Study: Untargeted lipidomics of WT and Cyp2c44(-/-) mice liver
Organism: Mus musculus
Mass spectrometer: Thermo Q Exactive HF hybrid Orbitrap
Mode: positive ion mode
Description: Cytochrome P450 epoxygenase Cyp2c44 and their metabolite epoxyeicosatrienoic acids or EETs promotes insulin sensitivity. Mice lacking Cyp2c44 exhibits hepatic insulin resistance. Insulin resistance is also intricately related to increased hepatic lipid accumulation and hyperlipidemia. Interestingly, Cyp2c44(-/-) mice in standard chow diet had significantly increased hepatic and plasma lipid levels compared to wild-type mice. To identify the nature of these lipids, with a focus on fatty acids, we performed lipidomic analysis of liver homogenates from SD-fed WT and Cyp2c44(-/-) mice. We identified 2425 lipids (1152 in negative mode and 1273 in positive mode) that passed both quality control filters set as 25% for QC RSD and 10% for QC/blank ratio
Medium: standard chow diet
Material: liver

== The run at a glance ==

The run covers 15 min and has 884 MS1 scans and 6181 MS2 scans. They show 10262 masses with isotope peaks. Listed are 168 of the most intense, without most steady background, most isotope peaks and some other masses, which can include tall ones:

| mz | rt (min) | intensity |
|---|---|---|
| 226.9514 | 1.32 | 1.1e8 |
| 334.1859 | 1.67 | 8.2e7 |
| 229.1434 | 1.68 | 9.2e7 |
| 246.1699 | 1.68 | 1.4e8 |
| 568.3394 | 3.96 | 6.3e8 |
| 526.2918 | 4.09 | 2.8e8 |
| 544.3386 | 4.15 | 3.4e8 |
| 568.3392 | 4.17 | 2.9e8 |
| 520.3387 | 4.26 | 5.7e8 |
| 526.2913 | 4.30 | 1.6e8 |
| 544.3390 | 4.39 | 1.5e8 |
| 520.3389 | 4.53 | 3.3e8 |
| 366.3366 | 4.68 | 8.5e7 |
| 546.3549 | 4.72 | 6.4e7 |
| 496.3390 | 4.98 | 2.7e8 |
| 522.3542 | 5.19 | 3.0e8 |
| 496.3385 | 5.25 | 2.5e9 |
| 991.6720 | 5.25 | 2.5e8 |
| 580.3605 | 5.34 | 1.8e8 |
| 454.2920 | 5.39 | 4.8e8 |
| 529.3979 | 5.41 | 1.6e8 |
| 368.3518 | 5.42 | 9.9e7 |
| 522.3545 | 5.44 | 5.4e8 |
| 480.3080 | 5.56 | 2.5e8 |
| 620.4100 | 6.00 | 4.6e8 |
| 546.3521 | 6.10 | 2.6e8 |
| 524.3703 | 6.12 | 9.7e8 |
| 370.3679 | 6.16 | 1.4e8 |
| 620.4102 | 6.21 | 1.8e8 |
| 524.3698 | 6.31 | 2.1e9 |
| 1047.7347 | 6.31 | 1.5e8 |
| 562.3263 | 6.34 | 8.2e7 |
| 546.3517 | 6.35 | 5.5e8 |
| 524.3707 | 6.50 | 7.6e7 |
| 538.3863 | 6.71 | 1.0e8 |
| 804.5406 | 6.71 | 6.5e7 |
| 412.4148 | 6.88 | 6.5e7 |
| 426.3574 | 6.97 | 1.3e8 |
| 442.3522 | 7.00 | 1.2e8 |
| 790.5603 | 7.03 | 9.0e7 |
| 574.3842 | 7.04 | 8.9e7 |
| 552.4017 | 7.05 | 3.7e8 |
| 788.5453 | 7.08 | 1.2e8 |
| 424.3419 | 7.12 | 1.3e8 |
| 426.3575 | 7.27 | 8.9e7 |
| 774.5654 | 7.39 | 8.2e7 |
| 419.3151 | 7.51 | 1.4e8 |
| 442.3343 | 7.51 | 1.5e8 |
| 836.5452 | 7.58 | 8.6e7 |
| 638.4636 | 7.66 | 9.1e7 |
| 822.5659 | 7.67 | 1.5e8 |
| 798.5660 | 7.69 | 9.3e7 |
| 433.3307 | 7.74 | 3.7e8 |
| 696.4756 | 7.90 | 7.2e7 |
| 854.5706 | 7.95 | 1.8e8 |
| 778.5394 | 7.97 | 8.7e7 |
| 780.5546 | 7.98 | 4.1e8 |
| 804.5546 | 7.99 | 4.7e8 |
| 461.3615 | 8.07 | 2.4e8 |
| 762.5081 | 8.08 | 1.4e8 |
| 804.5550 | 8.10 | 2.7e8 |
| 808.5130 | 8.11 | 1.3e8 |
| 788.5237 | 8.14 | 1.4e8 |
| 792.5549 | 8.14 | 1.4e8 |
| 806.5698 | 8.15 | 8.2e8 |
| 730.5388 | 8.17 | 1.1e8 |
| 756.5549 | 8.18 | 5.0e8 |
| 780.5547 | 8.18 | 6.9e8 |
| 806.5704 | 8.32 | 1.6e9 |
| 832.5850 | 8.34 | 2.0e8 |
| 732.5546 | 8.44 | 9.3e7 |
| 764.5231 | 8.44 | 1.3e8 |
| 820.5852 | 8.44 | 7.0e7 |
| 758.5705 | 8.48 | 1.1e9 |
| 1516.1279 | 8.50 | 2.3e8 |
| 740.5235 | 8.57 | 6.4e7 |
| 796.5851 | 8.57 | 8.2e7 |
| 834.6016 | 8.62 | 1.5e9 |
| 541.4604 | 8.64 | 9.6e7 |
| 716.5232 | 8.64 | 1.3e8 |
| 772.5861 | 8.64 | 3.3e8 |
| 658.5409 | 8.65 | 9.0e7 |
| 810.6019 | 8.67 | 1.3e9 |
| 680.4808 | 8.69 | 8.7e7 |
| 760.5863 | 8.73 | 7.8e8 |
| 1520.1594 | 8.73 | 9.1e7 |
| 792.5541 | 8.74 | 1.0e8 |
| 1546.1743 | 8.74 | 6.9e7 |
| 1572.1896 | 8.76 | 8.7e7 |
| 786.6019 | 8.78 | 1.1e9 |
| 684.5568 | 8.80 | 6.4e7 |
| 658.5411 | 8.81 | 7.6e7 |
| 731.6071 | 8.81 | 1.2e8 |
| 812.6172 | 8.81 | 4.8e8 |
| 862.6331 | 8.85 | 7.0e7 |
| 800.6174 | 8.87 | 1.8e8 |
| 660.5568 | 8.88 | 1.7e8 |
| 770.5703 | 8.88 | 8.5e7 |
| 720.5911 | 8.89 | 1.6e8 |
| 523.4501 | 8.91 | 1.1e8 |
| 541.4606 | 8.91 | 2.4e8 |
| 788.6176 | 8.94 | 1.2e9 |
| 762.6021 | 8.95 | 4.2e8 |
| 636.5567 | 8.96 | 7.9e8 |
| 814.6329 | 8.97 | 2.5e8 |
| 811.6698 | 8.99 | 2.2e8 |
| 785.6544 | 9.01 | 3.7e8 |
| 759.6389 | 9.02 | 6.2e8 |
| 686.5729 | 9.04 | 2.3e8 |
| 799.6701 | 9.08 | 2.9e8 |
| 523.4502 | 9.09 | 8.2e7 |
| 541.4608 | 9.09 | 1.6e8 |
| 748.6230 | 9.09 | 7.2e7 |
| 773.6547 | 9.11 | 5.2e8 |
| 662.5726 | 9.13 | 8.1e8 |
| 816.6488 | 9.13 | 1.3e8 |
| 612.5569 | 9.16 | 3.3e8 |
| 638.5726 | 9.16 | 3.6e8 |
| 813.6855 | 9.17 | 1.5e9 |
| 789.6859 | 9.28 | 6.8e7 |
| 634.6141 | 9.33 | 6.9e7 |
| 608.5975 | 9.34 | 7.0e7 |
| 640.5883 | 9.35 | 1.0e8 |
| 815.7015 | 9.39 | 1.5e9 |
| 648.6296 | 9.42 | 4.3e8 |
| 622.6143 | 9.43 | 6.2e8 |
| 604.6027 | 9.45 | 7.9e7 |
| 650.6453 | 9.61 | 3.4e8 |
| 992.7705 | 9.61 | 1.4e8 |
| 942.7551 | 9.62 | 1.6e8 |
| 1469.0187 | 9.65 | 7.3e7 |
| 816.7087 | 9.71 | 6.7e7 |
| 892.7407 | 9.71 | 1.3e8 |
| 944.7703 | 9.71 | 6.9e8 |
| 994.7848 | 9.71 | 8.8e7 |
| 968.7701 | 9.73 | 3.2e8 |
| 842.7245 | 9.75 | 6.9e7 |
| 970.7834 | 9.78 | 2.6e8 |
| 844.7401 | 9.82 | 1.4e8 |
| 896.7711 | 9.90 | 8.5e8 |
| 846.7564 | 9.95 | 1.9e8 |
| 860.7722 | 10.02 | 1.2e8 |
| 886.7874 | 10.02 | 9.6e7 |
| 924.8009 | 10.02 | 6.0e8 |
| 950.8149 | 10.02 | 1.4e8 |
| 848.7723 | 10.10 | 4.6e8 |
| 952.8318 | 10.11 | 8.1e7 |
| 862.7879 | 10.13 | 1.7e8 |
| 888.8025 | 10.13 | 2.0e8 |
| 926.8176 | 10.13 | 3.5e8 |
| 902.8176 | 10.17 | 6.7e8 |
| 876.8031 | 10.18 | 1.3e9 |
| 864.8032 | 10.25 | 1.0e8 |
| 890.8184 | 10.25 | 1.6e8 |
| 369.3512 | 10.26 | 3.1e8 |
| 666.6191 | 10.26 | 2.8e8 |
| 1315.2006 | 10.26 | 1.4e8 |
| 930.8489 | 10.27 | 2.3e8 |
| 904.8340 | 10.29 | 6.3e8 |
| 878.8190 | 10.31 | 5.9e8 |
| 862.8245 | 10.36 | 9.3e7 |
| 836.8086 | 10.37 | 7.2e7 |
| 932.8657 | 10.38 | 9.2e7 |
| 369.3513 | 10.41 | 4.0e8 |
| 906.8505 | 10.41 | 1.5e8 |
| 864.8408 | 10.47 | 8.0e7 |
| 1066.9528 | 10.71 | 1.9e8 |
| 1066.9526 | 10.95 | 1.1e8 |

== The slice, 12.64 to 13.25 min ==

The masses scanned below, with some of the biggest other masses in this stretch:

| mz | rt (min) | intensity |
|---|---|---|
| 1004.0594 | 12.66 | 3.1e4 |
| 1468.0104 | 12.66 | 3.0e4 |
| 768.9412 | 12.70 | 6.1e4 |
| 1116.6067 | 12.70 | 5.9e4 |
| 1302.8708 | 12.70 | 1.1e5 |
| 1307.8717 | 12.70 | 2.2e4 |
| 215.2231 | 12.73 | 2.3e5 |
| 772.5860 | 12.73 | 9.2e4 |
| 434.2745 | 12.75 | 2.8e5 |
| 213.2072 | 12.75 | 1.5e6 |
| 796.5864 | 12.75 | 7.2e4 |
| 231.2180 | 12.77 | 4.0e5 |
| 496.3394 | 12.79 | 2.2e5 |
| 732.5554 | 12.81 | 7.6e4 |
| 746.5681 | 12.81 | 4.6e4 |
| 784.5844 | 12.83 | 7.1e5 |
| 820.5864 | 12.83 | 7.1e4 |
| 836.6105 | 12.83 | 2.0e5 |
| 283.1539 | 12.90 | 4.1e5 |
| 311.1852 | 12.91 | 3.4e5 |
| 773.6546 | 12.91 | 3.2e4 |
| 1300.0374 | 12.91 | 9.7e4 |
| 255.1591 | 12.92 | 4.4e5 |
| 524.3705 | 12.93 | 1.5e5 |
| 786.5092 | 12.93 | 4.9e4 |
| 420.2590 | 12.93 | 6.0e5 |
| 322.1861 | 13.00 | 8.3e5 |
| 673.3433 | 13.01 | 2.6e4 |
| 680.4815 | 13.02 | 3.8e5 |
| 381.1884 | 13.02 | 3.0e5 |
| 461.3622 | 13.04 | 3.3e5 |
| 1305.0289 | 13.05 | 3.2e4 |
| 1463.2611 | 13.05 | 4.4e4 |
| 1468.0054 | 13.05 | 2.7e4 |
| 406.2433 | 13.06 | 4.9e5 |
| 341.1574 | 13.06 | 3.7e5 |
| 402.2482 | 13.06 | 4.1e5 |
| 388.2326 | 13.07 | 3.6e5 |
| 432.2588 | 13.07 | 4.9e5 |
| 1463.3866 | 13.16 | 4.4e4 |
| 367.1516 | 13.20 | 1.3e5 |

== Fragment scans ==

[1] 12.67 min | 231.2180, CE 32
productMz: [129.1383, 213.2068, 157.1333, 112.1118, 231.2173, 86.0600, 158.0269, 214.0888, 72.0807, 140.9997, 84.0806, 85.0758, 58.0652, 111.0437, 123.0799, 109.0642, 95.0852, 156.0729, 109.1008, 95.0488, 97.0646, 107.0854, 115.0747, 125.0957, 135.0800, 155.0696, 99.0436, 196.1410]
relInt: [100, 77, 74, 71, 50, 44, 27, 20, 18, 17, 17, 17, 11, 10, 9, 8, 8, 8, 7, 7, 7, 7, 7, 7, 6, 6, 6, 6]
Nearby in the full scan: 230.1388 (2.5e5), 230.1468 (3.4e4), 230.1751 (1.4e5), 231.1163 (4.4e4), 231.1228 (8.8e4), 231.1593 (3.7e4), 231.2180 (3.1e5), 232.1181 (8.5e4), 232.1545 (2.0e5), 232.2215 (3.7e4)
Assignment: Ion C11H27N4O+, likely [M+H]+ of C11H26N4O; structure open. (p = 0.92).
Structure candidates for C11H26N4O [M+H]+, most likely first:
- N-[3-[4-(3-aminopropylamino)butylamino]propyl]formamide, NCCCNCCCCNCCCNC=O (in silico) (17%)
- N-[2-[4-(3-aminopropylamino)butylamino]ethyl]acetamide, CC(=O)NCCNCCCCNCCCN (8%)
- other (75%)
Peak formulas, by exact mass:
- 58.0652 C3H8N+ loss of C8H19N3O
- 72.0807 C4H10N+ loss of C7H17N3O
- 84.0806 C5H10N+ loss of C6H17N3O
- 85.0758 C4H9N2+ loss of C7H18N2O
- 86.0600 C4H8NO+ loss of C7H19N3
- 95.0488 C6H7O+
- 95.0852 C7H11+
- 97.0646 C6H9O+
- 107.0854 C8H11+
- 109.0642 C7H9O+
- 109.1008 C8H13+
- 112.1118 C7H14N+ loss of C4H13N3O
- 125.0957 C8H13O+
- 129.1383 C7H17N2+ loss of C4H10N2O
- 157.1333 C8H17N2O+ loss of C3H10N2
- 213.2068 C11H25N4+ loss of H2O
- 231.2173 precursor

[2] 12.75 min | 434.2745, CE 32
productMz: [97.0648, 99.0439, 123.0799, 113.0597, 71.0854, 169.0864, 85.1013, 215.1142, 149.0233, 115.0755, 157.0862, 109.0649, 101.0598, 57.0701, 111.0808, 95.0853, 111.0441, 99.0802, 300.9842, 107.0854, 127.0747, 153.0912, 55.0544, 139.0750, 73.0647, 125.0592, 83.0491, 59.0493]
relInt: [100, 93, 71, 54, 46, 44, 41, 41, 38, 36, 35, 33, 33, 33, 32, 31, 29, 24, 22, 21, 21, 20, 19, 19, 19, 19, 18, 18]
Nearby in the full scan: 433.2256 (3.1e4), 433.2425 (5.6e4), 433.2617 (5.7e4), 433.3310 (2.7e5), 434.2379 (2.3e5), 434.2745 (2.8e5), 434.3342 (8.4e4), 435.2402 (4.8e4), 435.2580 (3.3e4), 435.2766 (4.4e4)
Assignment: Best ion formula, uncertain: C21H40NO8+. (p = 0.89) The spectrum may be mixed.
Peak formulas, by exact mass:
- 55.0544 C4H7+
- 57.0701 C4H9+
- 59.0493 C3H7O+
- 71.0854 C5H11+
- 73.0647 C4H9O+
- 83.0491 C5H7O+
- 85.1013 C6H13+
- 95.0853 C7H11+
- 97.0648 C6H9O+
- 99.0439 C5H7O2+
- 99.0802 C6H11O+
- 101.0598 C5H9O2+
- 107.0854 C8H11+
- 109.0649 C7H9O+
- 111.0441 C6H7O2+
- 111.0808 C7H11O+
- 113.0597 C6H9O2+
- 115.0755 C6H11O2+
- 125.0592 C7H9O2+
- 127.0747 C7H11O2+
- 139.0750 C8H11O2+
- 149.0233 C8H5O3+
- 153.0912 C9H13O2+
- 157.0862 C8H13O3+
- 169.0864 C9H13O3+

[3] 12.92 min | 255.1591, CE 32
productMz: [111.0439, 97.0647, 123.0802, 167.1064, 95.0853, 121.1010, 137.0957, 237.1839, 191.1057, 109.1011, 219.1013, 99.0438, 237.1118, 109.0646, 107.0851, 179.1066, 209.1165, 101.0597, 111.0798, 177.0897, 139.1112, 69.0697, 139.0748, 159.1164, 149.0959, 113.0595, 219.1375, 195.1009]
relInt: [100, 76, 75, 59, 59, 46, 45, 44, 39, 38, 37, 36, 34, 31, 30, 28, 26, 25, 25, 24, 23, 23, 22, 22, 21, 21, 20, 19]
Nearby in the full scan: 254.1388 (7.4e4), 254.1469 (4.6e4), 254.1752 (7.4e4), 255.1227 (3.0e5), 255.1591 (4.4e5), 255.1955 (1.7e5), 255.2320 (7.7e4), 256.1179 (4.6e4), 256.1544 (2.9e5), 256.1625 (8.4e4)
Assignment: Ion C14H23O4+, likely [M+H]+ of C14H22O4; structure open. (p = 0.77) The spectrum may be mixed.
Peak formulas, by exact mass:
- 69.0697 C5H9+ loss of C9H14O4
- 95.0853 C7H11+ loss of C7H12O4
- 97.0647 C6H9O+ loss of C8H14O3
- 99.0438 C5H7O2+ loss of C9H16O2
- 101.0597 C5H9O2+ loss of C9H14O2
- 107.0851 C8H11+ loss of C6H12O4
- 109.0646 C7H9O+ loss of C7H14O3
- 109.1011 C8H13+ loss of C6H10O4
- 111.0439 C6H7O2+ loss of C8H16O2
- 111.0798 C7H11O+ loss of C7H12O3
- 113.0595 C6H9O2+ loss of C8H14O2
- 137.0957 C9H13O+ loss of C5H10O3
- 139.0748 C8H11O2+ loss of C6H12O2
- 139.1112 C9H15O+ loss of C5H8O3
- 149.0959 C10H13O+ loss of C4H10O3
- 159.1164 C12H15+
- 167.1064 C10H15O2+ loss of C4H8O2
- 177.0897 C11H13O2+
- 179.1066 C11H15O2+ loss of C3H8O2
- 191.1057 C12H15O2+
- 195.1009 C11H15O3+ loss of C3H8O
- 209.1165 C12H17O3+ loss of C2H6O
- 219.1375 C14H19O2+ loss of 2 H2O

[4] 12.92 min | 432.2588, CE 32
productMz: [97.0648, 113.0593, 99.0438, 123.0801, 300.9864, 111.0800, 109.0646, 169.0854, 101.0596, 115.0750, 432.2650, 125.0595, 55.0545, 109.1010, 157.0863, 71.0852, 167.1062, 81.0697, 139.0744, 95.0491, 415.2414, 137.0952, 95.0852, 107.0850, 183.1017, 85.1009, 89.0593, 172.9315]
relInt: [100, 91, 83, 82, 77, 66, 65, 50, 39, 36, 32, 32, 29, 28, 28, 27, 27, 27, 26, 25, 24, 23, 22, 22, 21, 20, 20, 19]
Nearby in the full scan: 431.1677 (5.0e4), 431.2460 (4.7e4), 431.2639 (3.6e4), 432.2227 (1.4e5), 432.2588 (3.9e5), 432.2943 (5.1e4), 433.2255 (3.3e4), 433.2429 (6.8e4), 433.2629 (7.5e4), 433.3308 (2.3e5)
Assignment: Best ion formula, uncertain: C21H38NO8+. This scan alone may not settle the call. (p = 0.74).
Peak formulas, by exact mass:
- 55.0545 C4H7+
- 71.0852 C5H11+
- 81.0697 C6H9+
- 85.1009 C6H13+
- 89.0593 C4H9O2+
- 95.0491 C6H7O+
- 95.0852 C7H11+
- 97.0648 C6H9O+
- 99.0438 C5H7O2+
- 101.0596 C5H9O2+
- 107.0850 C8H11+
- 109.0646 C7H9O+
- 109.1010 C8H13+
- 111.0800 C7H11O+
- 113.0593 C6H9O2+
- 115.0750 C6H11O2+
- 125.0595 C7H9O2+
- 137.0952 C9H13O+
- 139.0744 C8H11O2+
- 157.0863 C8H13O3+
- 167.1062 C10H15O2+
- 169.0854 C9H13O3+
- 183.1017 C10H15O3+

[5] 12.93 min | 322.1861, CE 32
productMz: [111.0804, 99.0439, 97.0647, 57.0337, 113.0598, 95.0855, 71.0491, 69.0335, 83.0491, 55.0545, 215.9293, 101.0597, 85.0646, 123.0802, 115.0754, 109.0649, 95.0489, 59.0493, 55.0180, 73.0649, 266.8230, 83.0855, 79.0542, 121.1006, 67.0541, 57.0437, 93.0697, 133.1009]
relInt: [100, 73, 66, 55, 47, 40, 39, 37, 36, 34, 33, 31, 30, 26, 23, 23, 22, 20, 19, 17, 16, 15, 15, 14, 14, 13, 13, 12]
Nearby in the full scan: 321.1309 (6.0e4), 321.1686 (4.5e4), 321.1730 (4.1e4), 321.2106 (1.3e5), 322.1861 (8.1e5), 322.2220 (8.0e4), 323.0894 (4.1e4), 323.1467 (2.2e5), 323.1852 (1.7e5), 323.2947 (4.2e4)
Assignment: Ion C14H28NO7+, likely [M+NH4]+ of C14H24O7; structure open. (p = 0.75).
Peak formulas, by exact mass:
- 55.0180 C3H3O+
- 55.0545 C4H7+
- 57.0337 C3H5O+
- 59.0493 C3H7O+
- 67.0541 C5H7+
- 69.0335 C4H5O+
- 71.0491 C4H7O+
- 73.0649 C4H9O+
- 79.0542 C6H7+
- 83.0491 C5H7O+
- 83.0855 C6H11+
- 85.0646 C5H9O+
- 93.0697 C7H9+
- 95.0489 C6H7O+
- 95.0855 C7H11+
- 97.0647 C6H9O+
- 99.0439 C5H7O2+
- 101.0597 C5H9O2+
- 109.0649 C7H9O+
- 111.0804 C7H11O+
- 113.0598 C6H9O2+
- 115.0754 C6H11O2+
- 133.1009 C10H13+

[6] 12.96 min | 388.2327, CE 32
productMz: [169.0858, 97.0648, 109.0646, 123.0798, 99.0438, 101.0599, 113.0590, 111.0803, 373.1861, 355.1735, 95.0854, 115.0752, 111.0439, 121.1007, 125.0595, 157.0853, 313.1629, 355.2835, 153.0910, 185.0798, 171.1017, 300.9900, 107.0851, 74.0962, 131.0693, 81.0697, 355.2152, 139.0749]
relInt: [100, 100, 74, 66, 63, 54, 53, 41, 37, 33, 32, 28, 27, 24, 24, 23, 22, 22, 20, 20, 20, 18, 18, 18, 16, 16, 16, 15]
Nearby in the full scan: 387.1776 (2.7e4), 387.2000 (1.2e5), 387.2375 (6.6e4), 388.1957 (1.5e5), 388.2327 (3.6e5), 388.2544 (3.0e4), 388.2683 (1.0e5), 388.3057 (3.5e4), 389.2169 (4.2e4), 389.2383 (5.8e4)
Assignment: Best ion formula, uncertain: C19H34NO7+. Another ion of the same compound would help confirm this. (p = 0.89).
Peak formulas, by exact mass:
- 74.0962 C4H12N+
- 81.0697 C6H9+
- 95.0854 C7H11+
- 97.0648 C6H9O+
- 99.0438 C5H7O2+
- 101.0599 C5H9O2+
- 107.0851 C8H11+
- 109.0646 C7H9O+
- 111.0439 C6H7O2+
- 111.0803 C7H11O+
- 113.0590 C6H9O2+
- 115.0752 C6H11O2+
- 125.0595 C7H9O2+
- 131.0693 C6H11O3+
- 139.0749 C8H11O2+
- 153.0910 C9H13O2+
- 157.0853 C8H13O3+
- 169.0858 C9H13O3+
- 171.1017 C9H15O3+
- 185.0798 C9H13O4+
- 313.1629 C16H25O6+ loss of C3H9NO

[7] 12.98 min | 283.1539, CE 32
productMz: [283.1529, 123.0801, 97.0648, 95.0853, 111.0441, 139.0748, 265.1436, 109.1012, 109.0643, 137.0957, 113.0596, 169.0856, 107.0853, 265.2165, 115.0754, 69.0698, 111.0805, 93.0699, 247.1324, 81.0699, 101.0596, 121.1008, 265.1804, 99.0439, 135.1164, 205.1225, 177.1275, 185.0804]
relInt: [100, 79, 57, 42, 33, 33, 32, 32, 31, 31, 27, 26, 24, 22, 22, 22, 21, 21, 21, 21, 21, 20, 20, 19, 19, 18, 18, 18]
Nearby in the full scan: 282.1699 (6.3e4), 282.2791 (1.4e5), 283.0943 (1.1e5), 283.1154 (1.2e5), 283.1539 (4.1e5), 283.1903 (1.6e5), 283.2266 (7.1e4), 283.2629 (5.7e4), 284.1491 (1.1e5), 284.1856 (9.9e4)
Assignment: Ion C15H23O5+, likely [M+H]+ of C15H22O5; structure open. (p = 0.75) The spectrum may be mixed.
Structure candidates for C15H22O5 [M+H]+, most likely first:
- artemisinin, CC1CCC2C(C)C(=O)OC3OC4(C)CCC1C32OO4 (29%)
- CC(C=CC1(O)C2(C)COC1(C)CC(O)C2)=CC(=O)O (9%)
- CC1CCC23OOC(C)(O2)C2OC3(C1)C(C)C(=O)C2C (5%)
- other (57%)
Peak formulas, by exact mass:
- 69.0698 C5H9+
- 81.0699 C6H9+
- 93.0699 C7H9+ loss of C8H14O5
- 95.0853 C7H11+ loss of C8H12O5
- 97.0648 C6H9O+ loss of C9H14O4
- 99.0439 C5H7O2+ loss of C10H16O3
- 101.0596 C5H9O2+ loss of C10H14O3
- 107.0853 C8H11+ loss of C7H12O5
- 109.0643 C7H9O+ loss of C8H14O4
- 109.1012 C8H13+ loss of C7H10O5
- 111.0441 C6H7O2+ loss of C9H16O3
- 111.0805 C7H11O+ loss of C8H12O4
- 113.0596 C6H9O2+ loss of C9H14O3
- 115.0754 C6H11O2+ loss of C9H12O3
- 135.1164 C10H15+ loss of C5H8O5
- 137.0957 C9H13O+ loss of C6H10O4
- 139.0748 C8H11O2+ loss of C7H12O3
- 169.0856 C9H13O3+ loss of C6H10O2
- 177.1275 C12H17O+ loss of C3H6O4
- 185.0804 C9H13O4+ loss of C6H10O
- 205.1225 C13H17O2+ loss of C2H6O3
- 247.1324 C15H19O3+ loss of 2 H2O
- 265.1436 C15H21O4+ loss of H2O
- 283.1529 precursor

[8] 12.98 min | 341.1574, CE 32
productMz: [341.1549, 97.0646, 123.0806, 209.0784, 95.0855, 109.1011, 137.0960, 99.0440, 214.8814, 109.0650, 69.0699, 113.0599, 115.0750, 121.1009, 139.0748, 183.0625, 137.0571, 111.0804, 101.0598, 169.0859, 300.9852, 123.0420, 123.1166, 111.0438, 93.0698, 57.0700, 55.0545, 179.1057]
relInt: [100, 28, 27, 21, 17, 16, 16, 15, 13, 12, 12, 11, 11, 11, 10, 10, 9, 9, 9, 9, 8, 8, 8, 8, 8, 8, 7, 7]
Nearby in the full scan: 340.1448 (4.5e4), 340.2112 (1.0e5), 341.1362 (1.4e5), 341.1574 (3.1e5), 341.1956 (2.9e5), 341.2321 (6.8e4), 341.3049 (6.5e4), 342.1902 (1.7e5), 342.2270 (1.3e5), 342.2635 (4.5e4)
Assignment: Ion C15H26NaO7+, likely [M+Na]+ of C15H26O7; structure open. This scan alone may not settle the call. (p = 0.72) The spectrum may be mixed.
Peak formulas, by exact mass:
- 55.0545 C4H7+
- 57.0700 C4H9+
- 69.0699 C5H9+
- 93.0698 C7H9+
- 95.0855 C7H11+
- 97.0646 C6H9O+
- 99.0440 C5H7O2+
- 101.0598 C5H9O2+
- 109.0650 C7H9O+
- 109.1011 C8H13+
- 111.0438 C6H7O2+
- 111.0804 C7H11O+
- 113.0599 C6H9O2+
- 115.0750 C6H11O2+
- 123.0420 C5H8NaO2+
- 137.0571 C6H10NaO2+
- 137.0960 C9H13O+
- 139.0748 C8H11O2+
- 169.0859 C9H13O3+ loss of C6H13NaO4
- 179.1057 C11H15O2+
- 183.0625 C7H12NaO4+ loss of C8H14O3
- 209.0784 C9H14NaO4+ loss of C6H12O3
- 341.1549 precursor

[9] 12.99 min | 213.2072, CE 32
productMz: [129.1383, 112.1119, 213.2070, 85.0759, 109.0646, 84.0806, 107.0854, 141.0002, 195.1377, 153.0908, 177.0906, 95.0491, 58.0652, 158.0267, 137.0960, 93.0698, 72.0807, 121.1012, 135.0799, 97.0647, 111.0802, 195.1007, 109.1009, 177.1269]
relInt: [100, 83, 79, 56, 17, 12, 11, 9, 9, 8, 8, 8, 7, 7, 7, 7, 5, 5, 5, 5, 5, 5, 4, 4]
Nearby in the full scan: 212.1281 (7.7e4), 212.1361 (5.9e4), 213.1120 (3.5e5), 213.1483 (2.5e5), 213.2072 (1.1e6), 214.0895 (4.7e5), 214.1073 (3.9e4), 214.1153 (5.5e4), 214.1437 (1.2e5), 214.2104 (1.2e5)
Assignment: This mass peaks at the same time as that of scan 1, and the two masses fit one molecule, C11H26N4O, as [M+H]+ there and [M+H-H2O]+ here. The ion is then C11H25N4+.
Peak formulas, by exact mass:
- 58.0652 C3H8N+ loss of C8H17N3
- 72.0807 C4H10N+ loss of C7H15N3
- 84.0806 C5H10N+ loss of C6H15N3
- 85.0759 C4H9N2+ loss of C7H16N2
- 93.0698 C7H9+
- 107.0854 C8H11+
- 109.1009 C8H13+ loss of C3H12N4
- 112.1119 C7H14N+ loss of C4H11N3
- 129.1383 C7H17N2+ loss of C4H8N2
- 213.2070 precursor

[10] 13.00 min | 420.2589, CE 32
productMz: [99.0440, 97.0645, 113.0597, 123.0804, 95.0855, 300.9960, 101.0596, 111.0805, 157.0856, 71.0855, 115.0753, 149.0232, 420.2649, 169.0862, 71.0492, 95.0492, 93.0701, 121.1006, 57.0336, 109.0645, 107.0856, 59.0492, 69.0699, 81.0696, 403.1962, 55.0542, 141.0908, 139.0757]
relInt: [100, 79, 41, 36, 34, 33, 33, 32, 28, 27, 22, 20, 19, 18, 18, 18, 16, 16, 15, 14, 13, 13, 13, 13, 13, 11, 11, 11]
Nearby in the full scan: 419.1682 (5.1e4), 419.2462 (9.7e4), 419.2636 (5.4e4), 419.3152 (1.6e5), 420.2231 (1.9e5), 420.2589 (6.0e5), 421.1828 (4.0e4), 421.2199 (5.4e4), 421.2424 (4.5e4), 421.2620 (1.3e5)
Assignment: Ion C20H38NO8+, likely [M+NH4]+ of C20H34O8; structure open. (p = 0.82).
Peak formulas, by exact mass:
- 55.0542 C4H7+
- 57.0336 C3H5O+
- 59.0492 C3H7O+
- 69.0699 C5H9+
- 71.0492 C4H7O+
- 71.0855 C5H11+
- 81.0696 C6H9+
- 93.0701 C7H9+
- 95.0492 C6H7O+
- 95.0855 C7H11+
- 97.0645 C6H9O+
- 99.0440 C5H7O2+
- 101.0596 C5H9O2+
- 107.0856 C8H11+
- 109.0645 C7H9O+
- 111.0805 C7H11O+
- 113.0597 C6H9O2+
- 115.0753 C6H11O2+
- 139.0757 C8H11O2+
- 141.0908 C8H13O2+
- 149.0232 C8H5O3+
- 157.0856 C8H13O3+
- 169.0862 C9H13O3+

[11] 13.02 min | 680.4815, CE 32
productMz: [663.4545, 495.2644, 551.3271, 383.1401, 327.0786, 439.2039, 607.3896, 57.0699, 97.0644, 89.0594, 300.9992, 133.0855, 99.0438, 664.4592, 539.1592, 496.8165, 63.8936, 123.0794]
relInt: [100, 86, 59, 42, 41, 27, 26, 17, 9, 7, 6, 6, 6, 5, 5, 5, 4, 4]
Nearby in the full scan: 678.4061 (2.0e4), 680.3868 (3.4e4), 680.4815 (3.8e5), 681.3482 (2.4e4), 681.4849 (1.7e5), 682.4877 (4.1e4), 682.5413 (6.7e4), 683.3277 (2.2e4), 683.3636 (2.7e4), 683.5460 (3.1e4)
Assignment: Tentatively Tris(2,4-di-tert-butylphenyl)phosphate, CC(C)(C)c1ccc(OP(=O)(Oc2ccc(C(C)(C)C)cc2C(C)(C)C)Oc2ccc(C(C)(C)C)cc2C(C)(C)C)c(C(C)(C)C)c1 (C42H63O4P, [M+NH4]+). (p = 0.57).
Structure candidates for C42H63O4P [M+NH4]+, most likely first:
- Tris(2,4-di-tert-butylphenyl)phosphate, CC(C)(C)c1ccc(OP(=O)(Oc2ccc(C(C)(C)C)cc2C(C)(C)C)Oc2ccc(C(C)(C)C)cc2C(C)(C)C)c(C(C)(C)C)c1 (57%)
- other (43%)
Peak formulas, by exact mass:
- 57.0699 C4H9+
- 97.0644 C6H9O+
- 383.1401 C22H24O4P+
- 439.2039 C26H32O4P+
- 495.2644 C30H40O4P+ loss of C12H27N
- 551.3271 C34H48O4P+ loss of C8H19N
- 607.3896 C38H56O4P+ loss of C4H11N
- 663.4545 C42H64O4P+ loss of NH3

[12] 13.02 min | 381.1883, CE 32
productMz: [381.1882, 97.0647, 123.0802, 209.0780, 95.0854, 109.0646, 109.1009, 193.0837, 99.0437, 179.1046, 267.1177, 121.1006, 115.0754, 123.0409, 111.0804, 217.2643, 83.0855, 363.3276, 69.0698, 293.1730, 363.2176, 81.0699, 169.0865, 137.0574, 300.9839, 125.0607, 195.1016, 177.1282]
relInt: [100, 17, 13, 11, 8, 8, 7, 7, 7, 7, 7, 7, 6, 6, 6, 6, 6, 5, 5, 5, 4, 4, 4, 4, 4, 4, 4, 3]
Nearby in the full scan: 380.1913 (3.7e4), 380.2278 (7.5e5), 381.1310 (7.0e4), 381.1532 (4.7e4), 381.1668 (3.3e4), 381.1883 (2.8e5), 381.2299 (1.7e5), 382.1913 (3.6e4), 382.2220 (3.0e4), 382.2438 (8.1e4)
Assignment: Ion C18H30NaO7+, likely [M+Na]+ of C18H30O7; structure open. (p = 0.81) The spectrum may be mixed.
Peak formulas, by exact mass:
- 69.0698 C5H9+
- 81.0699 C6H9+
- 83.0855 C6H11+
- 95.0854 C7H11+
- 97.0647 C6H9O+
- 99.0437 C5H7O2+
- 109.0646 C7H9O+
- 109.1009 C8H13+
- 111.0804 C7H11O+
- 115.0754 C6H11O2+
- 123.0409 C5H8NaO2+
- 137.0574 C6H10NaO2+
- 169.0865 C9H13O3+
- 177.1282 C12H17O+
- 179.1046 C9H16NaO2+
- 193.0837 C9H14NaO3+ loss of C9H16O4
- 195.1016 C11H15O3+ loss of C7H15NaO4
- 209.0780 C9H14NaO4+ loss of C9H16O3
- 381.1882 precursor

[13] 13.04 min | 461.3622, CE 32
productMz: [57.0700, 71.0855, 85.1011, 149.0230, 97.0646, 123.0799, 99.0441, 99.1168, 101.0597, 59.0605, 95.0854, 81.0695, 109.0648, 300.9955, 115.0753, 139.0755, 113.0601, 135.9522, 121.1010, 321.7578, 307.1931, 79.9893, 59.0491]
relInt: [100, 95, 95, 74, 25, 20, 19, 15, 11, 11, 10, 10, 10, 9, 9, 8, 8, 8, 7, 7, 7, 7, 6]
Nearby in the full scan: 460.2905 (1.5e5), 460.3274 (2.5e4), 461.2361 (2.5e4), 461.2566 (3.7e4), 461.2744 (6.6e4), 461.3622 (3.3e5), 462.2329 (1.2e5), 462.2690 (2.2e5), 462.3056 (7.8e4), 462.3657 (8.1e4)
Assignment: Tentatively CC(C)CCCCCCCCOC(=O)c1ccccc1C(=O)OCCCCCCCC(C)C or a related isomer (C29H48O4, [M+H]+). (p = 0.51).
Structure candidates for C29H48O4 [M+H]+, most likely first:
- CC(C)CCCCCCCCOC(=O)c1ccccc1C(=O)OCCCCCCCC(C)C (9%)
- 1-O-decyl 2-O-undecyl benzene-1,2-dicarboxylate, CCCCCCCCCCCOC(=O)c1ccccc1C(=O)OCCCCCCCCCC (8%)
- CC(C)CCCCCCCCCCOC(=O)c1ccccc1C(=O)OCCCCCC(C)C (5%)
- 1-O-decyl 2-O-(9-methyldecyl) benzene-1,2-dicarboxylate, CCCCCCCCCCOC(=O)c1ccccc1C(=O)OCCCCCCCCC(C)C (4%)
- 2-O-(8-methylnonyl) 1-O-undecyl benzene-1,2-dicarboxylate, CCCCCCCCCCCOC(=O)c1ccccc1C(=O)OCCCCCCCC(C)C (3%)
- other (71%)
Peak formulas, by exact mass:
- 57.0700 C4H9+
- 59.0491 C3H7O+
- 71.0855 C5H11+
- 81.0695 C6H9+
- 85.1011 C6H13+
- 95.0854 C7H11+
- 97.0646 C6H9O+
- 99.0441 C5H7O2+
- 99.1168 C7H15+
- 101.0597 C5H9O2+
- 109.0648 C7H9O+
- 113.0601 C6H9O2+
- 115.0753 C6H11O2+
- 139.0755 C8H11O2+
- 149.0230 C8H5O3+

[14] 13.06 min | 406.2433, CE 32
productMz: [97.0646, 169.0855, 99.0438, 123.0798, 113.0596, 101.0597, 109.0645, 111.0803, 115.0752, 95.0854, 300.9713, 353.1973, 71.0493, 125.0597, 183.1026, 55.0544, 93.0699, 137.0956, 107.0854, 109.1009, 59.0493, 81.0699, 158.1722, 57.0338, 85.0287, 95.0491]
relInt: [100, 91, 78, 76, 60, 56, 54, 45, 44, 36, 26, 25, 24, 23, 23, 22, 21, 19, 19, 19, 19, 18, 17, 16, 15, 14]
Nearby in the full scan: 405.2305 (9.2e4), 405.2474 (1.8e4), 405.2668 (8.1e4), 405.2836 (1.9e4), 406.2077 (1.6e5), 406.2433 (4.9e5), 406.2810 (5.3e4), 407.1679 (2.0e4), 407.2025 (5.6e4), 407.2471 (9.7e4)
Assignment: Ion C19H36NO8+, likely [M+NH4]+ of C19H32O8; structure open. (p = 0.87).
Peak formulas, by exact mass:
- 55.0544 C4H7+
- 57.0338 C3H5O+
- 59.0493 C3H7O+
- 71.0493 C4H7O+
- 81.0699 C6H9+
- 85.0287 C4H5O2+
- 93.0699 C7H9+
- 95.0491 C6H7O+
- 95.0854 C7H11+
- 97.0646 C6H9O+
- 99.0438 C5H7O2+
- 101.0597 C5H9O2+
- 107.0854 C8H11+
- 109.0645 C7H9O+
- 109.1009 C8H13+
- 111.0803 C7H11O+
- 113.0596 C6H9O2+
- 115.0752 C6H11O2+
- 125.0597 C7H9O2+
- 137.0956 C9H13O+
- 169.0855 C9H13O3+
- 353.1973 C19H29O6+ loss of 2 H2O + NH3

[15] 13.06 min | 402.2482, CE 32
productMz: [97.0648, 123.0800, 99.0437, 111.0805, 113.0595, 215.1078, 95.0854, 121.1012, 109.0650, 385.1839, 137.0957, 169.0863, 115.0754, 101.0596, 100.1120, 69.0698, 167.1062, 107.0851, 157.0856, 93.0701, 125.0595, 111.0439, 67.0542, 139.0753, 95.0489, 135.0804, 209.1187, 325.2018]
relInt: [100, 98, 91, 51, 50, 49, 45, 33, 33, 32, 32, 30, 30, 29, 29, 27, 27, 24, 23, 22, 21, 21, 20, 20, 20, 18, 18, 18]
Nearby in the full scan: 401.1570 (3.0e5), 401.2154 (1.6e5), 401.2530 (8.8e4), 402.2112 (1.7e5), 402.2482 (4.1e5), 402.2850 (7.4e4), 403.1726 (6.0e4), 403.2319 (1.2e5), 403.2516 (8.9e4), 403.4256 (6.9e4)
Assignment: Best ion formula, uncertain: C20H36NO7+. (p = 0.68).
Peak formulas, by exact mass:
- 67.0542 C5H7+
- 69.0698 C5H9+
- 93.0701 C7H9+
- 95.0489 C6H7O+
- 95.0854 C7H11+
- 97.0648 C6H9O+
- 99.0437 C5H7O2+
- 101.0596 C5H9O2+
- 107.0851 C8H11+
- 109.0650 C7H9O+
- 111.0439 C6H7O2+
- 111.0805 C7H11O+
- 113.0595 C6H9O2+
- 115.0754 C6H11O2+
- 125.0595 C7H9O2+
- 135.0804 C9H11O+
- 137.0957 C9H13O+
- 139.0753 C8H11O2+
- 157.0856 C8H13O3+
- 167.1062 C10H15O2+
- 169.0863 C9H13O3+
- 209.1187 C15H15N+•
- 325.2018 C18H29O5+ loss of C2H7NO2

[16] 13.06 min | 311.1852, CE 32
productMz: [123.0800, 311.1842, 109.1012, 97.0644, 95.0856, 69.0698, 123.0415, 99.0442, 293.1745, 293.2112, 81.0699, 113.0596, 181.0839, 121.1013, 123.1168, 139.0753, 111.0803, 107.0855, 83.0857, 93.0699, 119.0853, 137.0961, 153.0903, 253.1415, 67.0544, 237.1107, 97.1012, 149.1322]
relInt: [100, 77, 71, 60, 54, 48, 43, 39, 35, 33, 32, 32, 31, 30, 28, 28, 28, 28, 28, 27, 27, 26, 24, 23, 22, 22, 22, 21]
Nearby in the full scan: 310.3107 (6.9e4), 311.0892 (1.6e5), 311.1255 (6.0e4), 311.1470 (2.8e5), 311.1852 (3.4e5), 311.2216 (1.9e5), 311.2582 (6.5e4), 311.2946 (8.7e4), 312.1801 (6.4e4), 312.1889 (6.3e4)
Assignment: Best ion formula, uncertain: C15H28NaO5+. (p = 0.50) The spectrum may be mixed.
Peak formulas, by exact mass:
- 67.0544 C5H7+
- 69.0698 C5H9+
- 81.0699 C6H9+
- 83.0857 C6H11+
- 93.0699 C7H9+
- 95.0856 C7H11+
- 97.0644 C6H9O+
- 97.1012 C7H13+
- 99.0442 C5H7O2+
- 107.0855 C8H11+
- 109.1012 C8H13+
- 111.0803 C7H11O+
- 113.0596 C6H9O2+ loss of C9H19NaO3
- 119.0853 C9H11+
- 123.0415 C5H8NaO2+ loss of C10H20O3
- 137.0961 C9H13O+
- 139.0753 C8H11O2+
- 149.1322 C11H17+
- 153.0903 C9H13O2+
- 181.0839 C8H14NaO3+ loss of C7H14O2
- 237.1107 C11H18NaO4+ loss of C4H10O
- 311.1842 precursor

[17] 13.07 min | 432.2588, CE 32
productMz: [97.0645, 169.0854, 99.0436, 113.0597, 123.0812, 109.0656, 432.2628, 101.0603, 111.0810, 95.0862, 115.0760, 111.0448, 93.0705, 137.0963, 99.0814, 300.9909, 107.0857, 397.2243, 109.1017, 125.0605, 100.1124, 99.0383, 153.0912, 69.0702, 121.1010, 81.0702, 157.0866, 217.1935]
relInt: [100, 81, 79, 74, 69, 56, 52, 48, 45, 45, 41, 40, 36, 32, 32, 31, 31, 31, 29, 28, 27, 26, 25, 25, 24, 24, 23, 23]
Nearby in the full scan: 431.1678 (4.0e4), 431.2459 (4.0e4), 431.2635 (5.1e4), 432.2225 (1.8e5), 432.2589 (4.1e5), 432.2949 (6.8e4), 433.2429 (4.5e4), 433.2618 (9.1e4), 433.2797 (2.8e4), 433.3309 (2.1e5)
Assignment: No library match. Candidate ion formulas, none certain: C21H38NO8+, score 0.62. Under C21H38NO8+: assigned product ions: 217.1935 C16H25+, 169.0854 C9H13O3+, 157.0866 C8H13O3+, 153.0912 C9H13O2+, 137.0963 C9H13O+, 125.0605 C7H9O2+, 115.0760 C6H11O2+, 113.0597 C6H9O2+, 111.0810 C7H11O+, 111.0448 C6H7O2+, 109.1017 C8H13+, 109.0656 C7H9O+, 107.0857 C8H11+, 101.0603 C5H9O2+, 99.0436 C5H7O2+, 97.0645 C6H9O+, 95.0862 C7H11+, 93.0705 C7H9+, 81.0702 C6H9+, 69.0702 C5H9+.

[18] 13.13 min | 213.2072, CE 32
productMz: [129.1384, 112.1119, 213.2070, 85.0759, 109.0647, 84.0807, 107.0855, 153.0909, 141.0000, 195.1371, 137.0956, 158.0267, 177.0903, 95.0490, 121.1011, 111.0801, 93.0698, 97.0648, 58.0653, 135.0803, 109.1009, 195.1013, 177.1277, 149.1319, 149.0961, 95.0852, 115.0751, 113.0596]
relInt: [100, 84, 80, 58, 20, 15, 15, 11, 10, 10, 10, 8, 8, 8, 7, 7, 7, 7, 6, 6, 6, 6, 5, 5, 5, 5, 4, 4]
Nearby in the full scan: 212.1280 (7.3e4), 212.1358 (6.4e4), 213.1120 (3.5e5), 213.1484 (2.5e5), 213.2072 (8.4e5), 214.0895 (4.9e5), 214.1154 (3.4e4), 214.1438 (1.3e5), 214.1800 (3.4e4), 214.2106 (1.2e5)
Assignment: This mass peaks at the same time as that of scan 1, and the two masses fit one molecule, C11H26N4O, as [M+H]+ there and [M+H-H2O]+ here. So this ion is probably C11H25N4+.
Peak formulas, by exact mass:
- 58.0653 C3H8N+ loss of C8H17N3
- 84.0807 C5H10N+ loss of C6H15N3
- 85.0759 C4H9N2+ loss of C7H16N2
- 93.0698 C7H9+
- 95.0852 C7H11+ loss of C4H14N4
- 107.0855 C8H11+
- 109.1009 C8H13+ loss of C3H12N4
- 112.1119 C7H14N+ loss of C4H11N3
- 129.1384 C7H17N2+ loss of C4H8N2
- 213.2070 precursor

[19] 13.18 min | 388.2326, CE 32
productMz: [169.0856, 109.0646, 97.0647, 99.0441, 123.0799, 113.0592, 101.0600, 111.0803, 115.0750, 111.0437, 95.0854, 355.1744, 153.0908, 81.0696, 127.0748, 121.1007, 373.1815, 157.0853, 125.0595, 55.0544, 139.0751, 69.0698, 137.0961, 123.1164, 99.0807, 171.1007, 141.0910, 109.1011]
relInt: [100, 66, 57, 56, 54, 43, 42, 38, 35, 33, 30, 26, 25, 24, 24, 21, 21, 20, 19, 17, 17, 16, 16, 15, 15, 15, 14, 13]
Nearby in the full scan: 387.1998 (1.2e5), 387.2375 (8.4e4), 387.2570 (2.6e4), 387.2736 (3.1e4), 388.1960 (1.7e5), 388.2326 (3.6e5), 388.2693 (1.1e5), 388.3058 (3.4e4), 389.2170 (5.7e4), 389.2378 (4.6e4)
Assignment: Composition C19H34NO7+; not identified further. Another ion of the same compound would help confirm this. (p = 0.91).
Peak formulas, by exact mass:
- 55.0544 C4H7+
- 69.0698 C5H9+
- 81.0696 C6H9+
- 95.0854 C7H11+
- 97.0647 C6H9O+
- 99.0441 C5H7O2+
- 99.0807 C6H11O+
- 101.0600 C5H9O2+
- 109.0646 C7H9O+
- 109.1011 C8H13+
- 111.0437 C6H7O2+
- 111.0803 C7H11O+
- 113.0592 C6H9O2+
- 115.0750 C6H11O2+
- 125.0595 C7H9O2+
- 127.0748 C7H11O2+
- 137.0961 C9H13O+
- 139.0751 C8H11O2+
- 141.0910 C8H13O2+
- 153.0908 C9H13O2+
- 157.0853 C8H13O3+
- 169.0856 C9H13O3+
- 171.1007 C9H15O3+

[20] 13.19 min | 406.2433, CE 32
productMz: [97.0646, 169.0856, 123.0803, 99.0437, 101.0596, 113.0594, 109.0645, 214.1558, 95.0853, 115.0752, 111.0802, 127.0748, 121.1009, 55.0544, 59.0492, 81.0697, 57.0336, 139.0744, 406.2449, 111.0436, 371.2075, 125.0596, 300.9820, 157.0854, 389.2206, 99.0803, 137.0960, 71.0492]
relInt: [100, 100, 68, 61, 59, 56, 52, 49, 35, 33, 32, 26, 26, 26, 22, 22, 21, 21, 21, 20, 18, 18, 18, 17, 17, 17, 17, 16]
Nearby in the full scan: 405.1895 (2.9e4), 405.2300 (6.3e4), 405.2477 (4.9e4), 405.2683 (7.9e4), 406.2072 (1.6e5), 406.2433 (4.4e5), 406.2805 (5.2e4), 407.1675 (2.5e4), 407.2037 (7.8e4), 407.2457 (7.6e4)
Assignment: Ion C19H36NO8+, likely [M+NH4]+ of C19H32O8; structure open. (p = 0.85).
Peak formulas, by exact mass:
- 55.0544 C4H7+
- 57.0336 C3H5O+
- 59.0492 C3H7O+
- 71.0492 C4H7O+
- 81.0697 C6H9+
- 95.0853 C7H11+
- 97.0646 C6H9O+
- 99.0437 C5H7O2+
- 99.0803 C6H11O+
- 101.0596 C5H9O2+
- 109.0645 C7H9O+
- 111.0436 C6H7O2+
- 111.0802 C7H11O+
- 113.0594 C6H9O2+
- 115.0752 C6H11O2+
- 125.0596 C7H9O2+
- 127.0748 C7H11O2+
- 137.0960 C9H13O+
- 139.0744 C8H11O2+
- 157.0854 C8H13O3+
- 169.0856 C9H13O3+
- 371.2075 C19H31O7+ loss of H2O + NH3
- 406.2449 precursor

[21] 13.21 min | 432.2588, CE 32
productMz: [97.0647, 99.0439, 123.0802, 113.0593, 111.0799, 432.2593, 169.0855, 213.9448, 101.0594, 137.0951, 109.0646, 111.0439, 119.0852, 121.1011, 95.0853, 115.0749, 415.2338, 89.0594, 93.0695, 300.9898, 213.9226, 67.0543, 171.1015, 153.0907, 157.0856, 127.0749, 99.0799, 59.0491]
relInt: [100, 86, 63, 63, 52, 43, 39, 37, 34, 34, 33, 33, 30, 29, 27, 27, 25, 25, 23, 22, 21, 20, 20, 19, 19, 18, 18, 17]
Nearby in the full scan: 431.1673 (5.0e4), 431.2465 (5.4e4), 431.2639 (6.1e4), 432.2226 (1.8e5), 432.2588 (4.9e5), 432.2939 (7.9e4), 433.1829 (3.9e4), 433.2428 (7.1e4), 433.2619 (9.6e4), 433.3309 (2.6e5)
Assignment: Ion C21H38NO8+, likely [M+NH4]+ of C21H34O8; structure open. (p = 0.77).
Peak formulas, by exact mass:
- 59.0491 C3H7O+
- 67.0543 C5H7+
- 89.0594 C4H9O2+
- 93.0695 C7H9+
- 95.0853 C7H11+
- 97.0647 C6H9O+
- 99.0439 C5H7O2+
- 99.0799 C6H11O+
- 101.0594 C5H9O2+
- 109.0646 C7H9O+
- 111.0439 C6H7O2+
- 111.0799 C7H11O+
- 113.0593 C6H9O2+
- 115.0749 C6H11O2+
- 119.0852 C9H11+
- 127.0749 C7H11O2+
- 137.0951 C9H13O+
- 153.0907 C9H13O2+
- 157.0856 C8H13O3+
- 169.0855 C9H13O3+
- 171.1015 C9H15O3+
- 415.2338 C21H35O8+ loss of NH3
- 432.2593 precursor

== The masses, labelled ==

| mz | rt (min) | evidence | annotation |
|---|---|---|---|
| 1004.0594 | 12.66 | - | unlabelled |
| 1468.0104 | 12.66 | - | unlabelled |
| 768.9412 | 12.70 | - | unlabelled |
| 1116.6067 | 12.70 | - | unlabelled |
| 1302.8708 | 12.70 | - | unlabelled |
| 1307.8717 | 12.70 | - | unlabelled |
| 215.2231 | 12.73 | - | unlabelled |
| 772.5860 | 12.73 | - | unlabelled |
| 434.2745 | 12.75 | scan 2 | tentatively C21H40NO8+ (the spectrum may be mixed) |
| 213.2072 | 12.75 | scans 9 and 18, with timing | probably [M+H-H2O]+ of the molecule that gives 231.2180 (C11H26N4O) |
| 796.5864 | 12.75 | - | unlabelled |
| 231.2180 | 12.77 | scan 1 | probably C11H26N4O [M+H]+ |
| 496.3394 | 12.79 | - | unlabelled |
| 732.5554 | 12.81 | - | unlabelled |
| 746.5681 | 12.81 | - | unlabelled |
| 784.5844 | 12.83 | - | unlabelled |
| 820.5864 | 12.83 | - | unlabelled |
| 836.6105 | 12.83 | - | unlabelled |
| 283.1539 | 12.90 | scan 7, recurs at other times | probably C15H22O5 [M+H]+ (the spectrum may be mixed) (perhaps background, or a peak's tail) |
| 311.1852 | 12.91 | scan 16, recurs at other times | tentatively C15H28NaO5+ (the spectrum may be mixed) (perhaps background, or a peak's tail) |
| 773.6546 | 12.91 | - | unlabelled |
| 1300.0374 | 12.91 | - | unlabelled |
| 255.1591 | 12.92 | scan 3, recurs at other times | probably C14H22O4 [M+H]+ (the spectrum may be mixed) (perhaps background, or a peak's tail) |
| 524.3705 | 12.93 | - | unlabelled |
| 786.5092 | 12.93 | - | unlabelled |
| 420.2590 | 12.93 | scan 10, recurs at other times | probably C20H34O8 [M+NH4]+ (perhaps background, or a peak's tail) |
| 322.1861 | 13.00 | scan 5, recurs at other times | probably C14H24O7 [M+NH4]+ (perhaps background, or a peak's tail) |
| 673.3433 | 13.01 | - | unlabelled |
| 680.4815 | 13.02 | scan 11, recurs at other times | tentatively Tris(2,4-di-tert-butylphenyl)phosphate, C42H63O4P [M+NH4]+, usually a lab contaminant (perhaps background, or a peak's tail) |
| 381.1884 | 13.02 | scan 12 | probably C18H30O7 [M+Na]+ (the spectrum may be mixed) |
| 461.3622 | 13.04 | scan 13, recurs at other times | tentatively CC(C)CCCCCCCCOC(=O)c1ccccc1C(=O)OCCCCCCCC(C)C or an isomer, C29H48O4 [M+H]+, usually a lab contaminant (perhaps background, or a peak's tail) |
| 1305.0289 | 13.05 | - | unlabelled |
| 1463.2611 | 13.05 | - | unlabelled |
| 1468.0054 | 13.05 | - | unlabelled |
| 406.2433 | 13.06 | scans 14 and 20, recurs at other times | probably C19H32O8 [M+NH4]+ (perhaps background, or a peak's tail) |
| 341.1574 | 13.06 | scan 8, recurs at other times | probably C15H26O7 [M+Na]+ (the spectrum may be mixed) (perhaps background, or a peak's tail) |
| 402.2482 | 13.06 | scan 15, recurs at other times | tentatively C20H36NO7+ (perhaps background, or a peak's tail) |
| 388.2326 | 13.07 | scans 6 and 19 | tentatively C19H34NO7+ |
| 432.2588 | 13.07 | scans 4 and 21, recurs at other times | probably C21H34O8 [M+NH4]+ (perhaps background, or a peak's tail) |
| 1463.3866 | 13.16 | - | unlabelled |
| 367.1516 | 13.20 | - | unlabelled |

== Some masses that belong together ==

- At 12.77 min, 2 masses probably come from one molecule, C11H26N4O: 231.2180 [M+H]+ and 213.2072 [M+H-H2O]+.